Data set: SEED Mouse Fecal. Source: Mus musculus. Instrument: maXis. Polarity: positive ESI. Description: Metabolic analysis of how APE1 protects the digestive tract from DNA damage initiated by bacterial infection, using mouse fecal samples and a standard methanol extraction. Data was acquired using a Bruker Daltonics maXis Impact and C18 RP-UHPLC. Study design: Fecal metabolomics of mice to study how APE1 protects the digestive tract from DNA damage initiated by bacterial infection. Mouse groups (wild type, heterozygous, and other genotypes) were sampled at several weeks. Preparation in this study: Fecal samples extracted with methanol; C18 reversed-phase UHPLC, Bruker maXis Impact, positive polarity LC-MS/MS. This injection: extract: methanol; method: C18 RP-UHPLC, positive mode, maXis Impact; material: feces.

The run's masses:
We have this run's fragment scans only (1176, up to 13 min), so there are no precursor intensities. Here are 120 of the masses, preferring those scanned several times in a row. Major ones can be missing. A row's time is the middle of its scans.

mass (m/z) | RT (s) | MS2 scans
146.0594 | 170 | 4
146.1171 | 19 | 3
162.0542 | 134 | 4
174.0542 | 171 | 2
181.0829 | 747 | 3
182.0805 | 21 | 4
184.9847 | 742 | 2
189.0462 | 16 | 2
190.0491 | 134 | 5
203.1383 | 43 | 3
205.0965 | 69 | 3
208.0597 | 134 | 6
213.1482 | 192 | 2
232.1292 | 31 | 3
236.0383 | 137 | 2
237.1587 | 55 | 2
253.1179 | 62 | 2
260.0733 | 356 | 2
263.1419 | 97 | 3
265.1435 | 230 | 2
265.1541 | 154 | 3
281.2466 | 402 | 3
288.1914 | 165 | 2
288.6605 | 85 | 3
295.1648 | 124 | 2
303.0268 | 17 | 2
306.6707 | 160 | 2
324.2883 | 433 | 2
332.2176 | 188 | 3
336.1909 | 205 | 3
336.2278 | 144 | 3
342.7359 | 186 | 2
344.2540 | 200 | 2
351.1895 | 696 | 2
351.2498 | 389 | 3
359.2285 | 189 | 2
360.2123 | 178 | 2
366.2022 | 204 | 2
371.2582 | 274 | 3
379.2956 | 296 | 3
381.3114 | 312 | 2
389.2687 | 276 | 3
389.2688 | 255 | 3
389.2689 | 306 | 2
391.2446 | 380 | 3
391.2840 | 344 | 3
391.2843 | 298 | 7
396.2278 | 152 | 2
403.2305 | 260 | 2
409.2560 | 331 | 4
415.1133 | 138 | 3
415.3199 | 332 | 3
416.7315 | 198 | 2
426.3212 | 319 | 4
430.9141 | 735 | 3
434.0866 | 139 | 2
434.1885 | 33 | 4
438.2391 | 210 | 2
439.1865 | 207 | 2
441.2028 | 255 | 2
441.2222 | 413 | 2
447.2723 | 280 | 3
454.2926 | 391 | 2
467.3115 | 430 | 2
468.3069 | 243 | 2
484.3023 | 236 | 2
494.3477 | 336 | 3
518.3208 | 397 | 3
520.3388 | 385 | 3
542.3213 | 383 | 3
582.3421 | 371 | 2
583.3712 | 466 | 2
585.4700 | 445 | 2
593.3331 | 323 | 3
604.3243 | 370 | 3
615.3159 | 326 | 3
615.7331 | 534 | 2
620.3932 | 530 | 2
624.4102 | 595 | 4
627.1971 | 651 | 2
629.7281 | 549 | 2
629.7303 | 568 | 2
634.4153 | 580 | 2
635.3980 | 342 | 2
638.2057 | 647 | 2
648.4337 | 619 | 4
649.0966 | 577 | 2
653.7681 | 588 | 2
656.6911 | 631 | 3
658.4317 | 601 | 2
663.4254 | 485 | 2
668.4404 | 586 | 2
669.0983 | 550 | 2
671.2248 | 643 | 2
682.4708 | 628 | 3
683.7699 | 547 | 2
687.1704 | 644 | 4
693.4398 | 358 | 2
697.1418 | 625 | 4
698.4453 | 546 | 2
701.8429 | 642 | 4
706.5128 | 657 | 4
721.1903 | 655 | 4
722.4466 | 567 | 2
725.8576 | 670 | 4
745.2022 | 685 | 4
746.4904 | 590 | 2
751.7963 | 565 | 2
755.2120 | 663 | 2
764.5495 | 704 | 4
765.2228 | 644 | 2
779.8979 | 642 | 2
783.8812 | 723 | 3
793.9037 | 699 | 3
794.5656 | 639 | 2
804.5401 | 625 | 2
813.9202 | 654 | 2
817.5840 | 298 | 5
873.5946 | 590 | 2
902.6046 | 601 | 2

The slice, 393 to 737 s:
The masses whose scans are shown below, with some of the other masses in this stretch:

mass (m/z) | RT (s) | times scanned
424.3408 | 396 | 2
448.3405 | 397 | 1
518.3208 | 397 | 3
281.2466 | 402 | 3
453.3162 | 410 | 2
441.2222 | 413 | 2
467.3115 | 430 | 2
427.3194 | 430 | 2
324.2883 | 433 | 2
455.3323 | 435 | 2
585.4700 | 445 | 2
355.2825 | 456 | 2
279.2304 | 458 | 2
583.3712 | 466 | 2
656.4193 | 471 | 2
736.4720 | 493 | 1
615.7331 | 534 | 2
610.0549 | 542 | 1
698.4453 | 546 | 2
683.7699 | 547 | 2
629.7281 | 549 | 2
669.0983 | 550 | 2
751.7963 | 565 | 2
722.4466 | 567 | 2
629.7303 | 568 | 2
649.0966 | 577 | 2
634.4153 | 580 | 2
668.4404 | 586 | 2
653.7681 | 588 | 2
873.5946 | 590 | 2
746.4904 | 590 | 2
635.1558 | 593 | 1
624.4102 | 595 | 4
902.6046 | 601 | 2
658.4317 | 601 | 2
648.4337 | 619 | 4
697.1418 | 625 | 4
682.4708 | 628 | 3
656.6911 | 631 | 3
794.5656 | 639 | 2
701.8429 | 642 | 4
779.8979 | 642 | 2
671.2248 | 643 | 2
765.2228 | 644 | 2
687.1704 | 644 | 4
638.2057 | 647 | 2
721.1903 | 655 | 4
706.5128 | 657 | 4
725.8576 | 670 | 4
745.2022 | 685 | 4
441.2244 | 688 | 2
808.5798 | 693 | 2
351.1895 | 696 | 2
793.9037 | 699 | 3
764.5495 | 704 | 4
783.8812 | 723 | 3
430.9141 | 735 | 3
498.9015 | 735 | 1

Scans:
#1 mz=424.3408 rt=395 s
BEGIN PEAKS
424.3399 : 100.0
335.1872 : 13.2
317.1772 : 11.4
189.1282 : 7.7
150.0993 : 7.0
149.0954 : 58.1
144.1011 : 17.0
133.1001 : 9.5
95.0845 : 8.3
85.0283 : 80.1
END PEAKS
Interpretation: Composition C25H46NO4+; not identified further. A better scan would help confirm this. Confidence 0.96.
Fragment ions:
  424.3399 precursor
  149.0954 C10H13O+
  144.1011 C7H14NO2+
  133.1001 C10H13+
  95.0845 C7H11+
  85.0283 C4H5O2+

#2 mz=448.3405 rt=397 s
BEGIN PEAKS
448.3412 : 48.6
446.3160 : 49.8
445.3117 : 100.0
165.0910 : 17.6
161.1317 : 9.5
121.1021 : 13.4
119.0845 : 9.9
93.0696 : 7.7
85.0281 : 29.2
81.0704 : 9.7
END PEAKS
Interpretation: Tentative composition C27H46NO4+. Some main peaks are unassigned, so the spectrum may be mixed.

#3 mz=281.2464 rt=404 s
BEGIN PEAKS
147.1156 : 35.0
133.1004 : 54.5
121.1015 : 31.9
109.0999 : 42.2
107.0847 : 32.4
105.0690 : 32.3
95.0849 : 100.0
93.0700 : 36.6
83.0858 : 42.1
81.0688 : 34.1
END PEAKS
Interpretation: Tentatively the lipid FA 18:1;O (C18H34O3, [M+H-H2O]+). Confidence 0.56.
Fragment ions:
  147.1156 C11H15+
  133.1004 C10H13+
  121.1015 C9H13+ loss of C9H20O2
  109.0999 C8H13+ loss of C10H20O2
  107.0847 C8H11+ loss of C10H22O2
  105.0690 C8H9+
  95.0849 C7H11+ loss of C11H22O2
  93.0700 C7H9+ loss of C11H24O2
  83.0858 C6H11+ loss of C12H22O2
  81.0688 C6H9+

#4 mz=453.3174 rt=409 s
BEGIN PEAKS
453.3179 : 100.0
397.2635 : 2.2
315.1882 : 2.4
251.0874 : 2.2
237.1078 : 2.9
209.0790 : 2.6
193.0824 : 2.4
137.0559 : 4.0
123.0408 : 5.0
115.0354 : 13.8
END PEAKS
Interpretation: [M+Na]+ of C24H46O6; a weak lead is Sorbitan stearate, CCCCCCCCCCCCCCCCCC(=O)OCC(O)C1OCC(O)C1O or something close to it. Confidence 0.58. Likely class: Fatty Acyls.
Fragment ions:
  453.3179 precursor
  237.1078 C11H18NaO4+
  193.0824 C9H14NaO3+
  137.0559 C6H10NaO2+
  123.0408 C5H8NaO2+
  115.0354 C3H8NaO3+

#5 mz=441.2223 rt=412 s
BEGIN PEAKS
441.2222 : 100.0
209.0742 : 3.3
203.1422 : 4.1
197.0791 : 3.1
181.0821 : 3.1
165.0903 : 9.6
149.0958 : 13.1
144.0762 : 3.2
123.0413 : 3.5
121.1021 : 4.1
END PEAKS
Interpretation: Tentative composition C24H34NaO6+. A better scan would help confirm this. Confidence 0.83.
Fragment ions:
  441.2222 precursor
  203.1422 C14H19O+
  197.0791 C10H13O4+
  181.0821 C8H14NaO3+
  165.0903 C10H13O2+
  149.0958 C10H13O+
  123.0413 C5H8NaO2+

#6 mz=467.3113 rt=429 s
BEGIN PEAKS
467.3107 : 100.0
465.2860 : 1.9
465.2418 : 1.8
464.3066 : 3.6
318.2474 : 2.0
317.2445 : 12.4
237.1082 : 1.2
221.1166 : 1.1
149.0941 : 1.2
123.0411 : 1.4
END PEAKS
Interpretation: C28H44NaO4+; most likely C28H44O4 as [M+Na]+. No structure assigned. Confidence 0.74. Likely class: Prenol lipids. This ion alone may not settle the call.
Fragment ions:
  467.3107 precursor
  237.1082 C11H18NaO4+
  221.1166 C13H17O3+
  149.0941 C8H14NaO+
  123.0411 C5H8NaO2+

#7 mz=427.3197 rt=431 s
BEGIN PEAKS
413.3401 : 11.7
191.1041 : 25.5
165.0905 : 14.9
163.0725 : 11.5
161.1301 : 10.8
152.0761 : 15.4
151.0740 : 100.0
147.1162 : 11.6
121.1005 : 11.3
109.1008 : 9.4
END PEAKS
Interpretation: Tentative composition C28H43O3+. Confidence 0.80. Likely class: Prenol lipids.
Candidates for C28H42O3 [M+H]+, with the chance of each:
  13% 13'-Hydroxy-gamma-tocotrienol, CC(=CCCC(C)=CCCC(C)=CCCC1(C)CCc2cc(O)c(C)c(C)c2O1)CO
  87% other
Fragment ions:
  165.0905 C10H13O2+
  151.0740 C9H11O2+
  147.1162 C11H15+
  121.1005 C9H13+
  109.1008 C8H13+

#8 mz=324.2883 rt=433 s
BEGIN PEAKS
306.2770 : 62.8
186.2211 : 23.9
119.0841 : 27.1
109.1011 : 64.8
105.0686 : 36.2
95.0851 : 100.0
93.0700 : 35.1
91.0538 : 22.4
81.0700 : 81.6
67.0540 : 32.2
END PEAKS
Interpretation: C20H38NO2+; most likely C20H37NO2 as [M+H]+. No structure assigned. Confidence 0.98.
Fragment ions:
  306.2770 C20H36NO+ loss of H2O
  186.2211 C12H28N+ loss of C8H10O2
  119.0841 C9H11+
  109.1011 C8H13+
  105.0686 C8H9+
  95.0851 C7H11+
  93.0700 C7H9+
  91.0538 C7H7+
  81.0700 C6H9+
  67.0540 C5H7+

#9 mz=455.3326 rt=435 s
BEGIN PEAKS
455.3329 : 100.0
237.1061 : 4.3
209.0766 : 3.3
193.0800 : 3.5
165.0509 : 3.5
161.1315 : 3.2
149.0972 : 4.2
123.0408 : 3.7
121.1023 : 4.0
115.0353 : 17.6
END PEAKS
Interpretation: Tentative composition C24H48NaO6+. A better scan would help confirm this. Confidence 0.77.
Fragment ions:
  455.3329 precursor
  161.1315 C12H17+
  123.0408 C5H8NaO2+
  115.0353 C3H8NaO3+

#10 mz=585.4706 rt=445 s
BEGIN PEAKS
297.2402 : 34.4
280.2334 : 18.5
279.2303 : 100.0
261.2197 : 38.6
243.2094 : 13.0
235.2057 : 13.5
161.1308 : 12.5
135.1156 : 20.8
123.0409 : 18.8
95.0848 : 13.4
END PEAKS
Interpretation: Tentative composition C34H65O7+.
Fragment ions:
  297.2402 C18H33O3+
  279.2303 C18H31O2+
  261.2197 C18H29O+
  243.2094 C18H27+
  235.2057 C16H27O+
  161.1308 C12H17+
  135.1156 C10H15+
  95.0848 C7H11+

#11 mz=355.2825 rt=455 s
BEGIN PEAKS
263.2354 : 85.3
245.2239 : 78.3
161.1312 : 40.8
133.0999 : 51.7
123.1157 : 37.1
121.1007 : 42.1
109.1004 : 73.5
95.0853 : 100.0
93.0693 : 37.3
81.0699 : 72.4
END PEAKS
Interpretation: C21H39O4+; most likely C21H38O4 as [M+H]+. No structure assigned. Confidence 0.95.
Fragment ions:
  263.2354 C18H31O+ loss of C3H8O3
  245.2239 C18H29+
  161.1312 C12H17+
  133.0999 C10H13+
  123.1157 C9H15+
  121.1007 C9H13+
  109.1004 C8H13+
  95.0853 C7H11+
  93.0693 C7H9+
  81.0699 C6H9+

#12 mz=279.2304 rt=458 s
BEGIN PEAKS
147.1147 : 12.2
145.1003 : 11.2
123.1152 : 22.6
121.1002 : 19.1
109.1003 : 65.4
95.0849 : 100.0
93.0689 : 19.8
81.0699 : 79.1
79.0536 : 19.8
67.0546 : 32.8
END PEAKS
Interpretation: Likely the lipid FA 18:3 (C18H30O2, [M+H]+). Confidence 0.82.
Fragment ions:
  145.1003 C11H13+
  121.1002 C9H13+ loss of C9H18O2
  109.1003 C8H13+ loss of C10H18O2
  95.0849 C7H11+ loss of C11H20O2
  93.0689 C7H9+ loss of C11H22O2
  81.0699 C6H9+ loss of C12H22O2
  79.0536 C6H7+
  67.0546 C5H7+

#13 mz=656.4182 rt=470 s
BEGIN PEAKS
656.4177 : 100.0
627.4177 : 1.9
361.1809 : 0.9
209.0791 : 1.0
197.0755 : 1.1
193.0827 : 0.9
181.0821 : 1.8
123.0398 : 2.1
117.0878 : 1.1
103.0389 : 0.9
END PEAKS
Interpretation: Small ions: 103.0389 C4H7O3+.

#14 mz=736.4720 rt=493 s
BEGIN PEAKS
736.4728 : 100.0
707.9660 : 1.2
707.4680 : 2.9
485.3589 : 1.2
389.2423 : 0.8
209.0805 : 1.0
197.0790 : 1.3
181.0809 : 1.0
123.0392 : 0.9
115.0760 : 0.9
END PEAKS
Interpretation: Small ions: 115.0760 C6H11O2+.

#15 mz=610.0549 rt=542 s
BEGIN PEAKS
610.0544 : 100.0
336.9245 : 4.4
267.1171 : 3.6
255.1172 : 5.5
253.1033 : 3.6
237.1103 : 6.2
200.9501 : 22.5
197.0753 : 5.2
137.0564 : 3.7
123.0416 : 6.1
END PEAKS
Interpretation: Not annotated.

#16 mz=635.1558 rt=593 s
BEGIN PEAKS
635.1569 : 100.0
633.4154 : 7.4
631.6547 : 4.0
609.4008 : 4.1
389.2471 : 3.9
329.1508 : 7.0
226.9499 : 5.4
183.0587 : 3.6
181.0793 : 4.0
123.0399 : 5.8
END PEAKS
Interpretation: Tentative composition C27H32NaO16+. A better scan would help confirm this.

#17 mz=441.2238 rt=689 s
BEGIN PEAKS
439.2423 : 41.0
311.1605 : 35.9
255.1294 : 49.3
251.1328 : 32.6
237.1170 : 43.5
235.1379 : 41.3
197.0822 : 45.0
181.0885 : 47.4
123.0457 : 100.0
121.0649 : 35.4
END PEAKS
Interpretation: Small ions: 121.0649 C8H9O+.

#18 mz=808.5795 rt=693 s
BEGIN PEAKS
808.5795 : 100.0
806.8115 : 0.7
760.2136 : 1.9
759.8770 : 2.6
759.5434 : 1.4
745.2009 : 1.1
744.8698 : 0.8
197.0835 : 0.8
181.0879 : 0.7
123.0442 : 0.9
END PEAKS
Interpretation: Small ions: 123.0442 C7H7O2+.

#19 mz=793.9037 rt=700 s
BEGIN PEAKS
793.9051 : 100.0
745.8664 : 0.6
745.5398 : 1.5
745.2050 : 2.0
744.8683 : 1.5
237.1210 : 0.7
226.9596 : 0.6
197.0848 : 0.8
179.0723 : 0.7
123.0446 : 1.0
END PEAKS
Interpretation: Small ions: 123.0446 C7H7O2+.

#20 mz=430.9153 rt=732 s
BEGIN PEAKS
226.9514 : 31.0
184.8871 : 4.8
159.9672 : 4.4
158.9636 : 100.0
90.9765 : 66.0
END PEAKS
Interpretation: Likely salt cluster ion. Confidence 0.84.

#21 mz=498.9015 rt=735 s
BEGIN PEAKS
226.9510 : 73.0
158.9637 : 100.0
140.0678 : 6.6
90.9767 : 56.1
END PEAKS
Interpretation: Likely salt cluster ion. Confidence 0.96.

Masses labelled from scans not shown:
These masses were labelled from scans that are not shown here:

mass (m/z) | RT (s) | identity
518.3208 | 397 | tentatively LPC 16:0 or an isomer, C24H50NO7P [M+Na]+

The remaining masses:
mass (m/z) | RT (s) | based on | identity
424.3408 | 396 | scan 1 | probably C25H46NO4+
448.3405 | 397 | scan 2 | tentatively C27H46NO4+ (the spectrum may be mixed)
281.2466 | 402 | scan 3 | tentatively FA 18:1;O, C18H34O3 [M+H-H2O]+
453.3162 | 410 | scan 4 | tentatively Sorbitan stearate or an isomer, C24H46O6 [M+Na]+, usually a lab contaminant
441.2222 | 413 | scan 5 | tentatively C24H34NaO6+
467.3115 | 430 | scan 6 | probably C28H44O4 [M+Na]+
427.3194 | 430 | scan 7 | tentatively C28H43O3+
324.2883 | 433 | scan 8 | probably C20H37NO2 [M+H]+
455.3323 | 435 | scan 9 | tentatively C24H48NaO6+
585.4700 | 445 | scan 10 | tentatively C34H65O7+
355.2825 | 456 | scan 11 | probably C21H38O4 [M+H]+
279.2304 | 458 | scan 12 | likely FA 18:3, C18H30O2 [M+H]+
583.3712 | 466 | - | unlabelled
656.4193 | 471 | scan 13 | unlabelled
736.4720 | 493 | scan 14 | unlabelled
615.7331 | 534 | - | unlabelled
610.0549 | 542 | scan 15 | unlabelled
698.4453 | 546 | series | probably a PEG-type polymer or detergent, one of a series with steps of C2H4O
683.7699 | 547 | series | probably a PEG-type polymer or detergent, one of a series with steps of C2H4O
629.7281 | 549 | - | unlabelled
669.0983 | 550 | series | probably a PEG-type polymer or detergent, one of a series with steps of C2H4O
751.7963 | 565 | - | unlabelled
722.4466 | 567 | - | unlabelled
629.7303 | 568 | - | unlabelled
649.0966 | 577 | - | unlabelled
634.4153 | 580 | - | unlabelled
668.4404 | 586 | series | probably a PEG-type polymer or detergent, one of a series with steps of C2H4O
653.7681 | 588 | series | probably a PEG-type polymer or detergent, one of a series with steps of C2H4O
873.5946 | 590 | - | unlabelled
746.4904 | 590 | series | probably a PEG-type polymer or detergent, one of a series with steps of C2H4O
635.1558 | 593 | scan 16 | tentatively C27H32NaO16+
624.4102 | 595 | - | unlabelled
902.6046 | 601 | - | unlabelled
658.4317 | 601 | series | probably a PEG-type polymer or detergent, one of a series with steps of C2H4O
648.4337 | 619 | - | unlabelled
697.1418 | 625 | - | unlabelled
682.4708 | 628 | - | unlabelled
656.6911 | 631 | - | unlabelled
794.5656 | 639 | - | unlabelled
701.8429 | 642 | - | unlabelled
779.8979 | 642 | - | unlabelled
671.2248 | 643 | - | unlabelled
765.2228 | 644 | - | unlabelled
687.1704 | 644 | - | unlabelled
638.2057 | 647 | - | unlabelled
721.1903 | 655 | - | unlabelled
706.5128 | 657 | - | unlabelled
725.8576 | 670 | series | probably a PEG-type polymer or detergent, one of a series with steps of C2H4O
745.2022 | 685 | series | probably a PEG-type polymer or detergent, one of a series with steps of C2H4O
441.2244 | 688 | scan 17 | unlabelled
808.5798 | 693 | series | probably a PEG-type polymer or detergent, one of a series with steps of C2H4O
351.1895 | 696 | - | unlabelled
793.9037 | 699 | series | probably a PEG-type polymer or detergent, one of a series with steps of C2H4O
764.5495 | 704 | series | probably a PEG-type polymer or detergent, one of a series with steps of C2H4O
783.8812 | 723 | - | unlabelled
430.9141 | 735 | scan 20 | probably a salt cluster ion
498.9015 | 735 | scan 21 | probably a salt cluster ion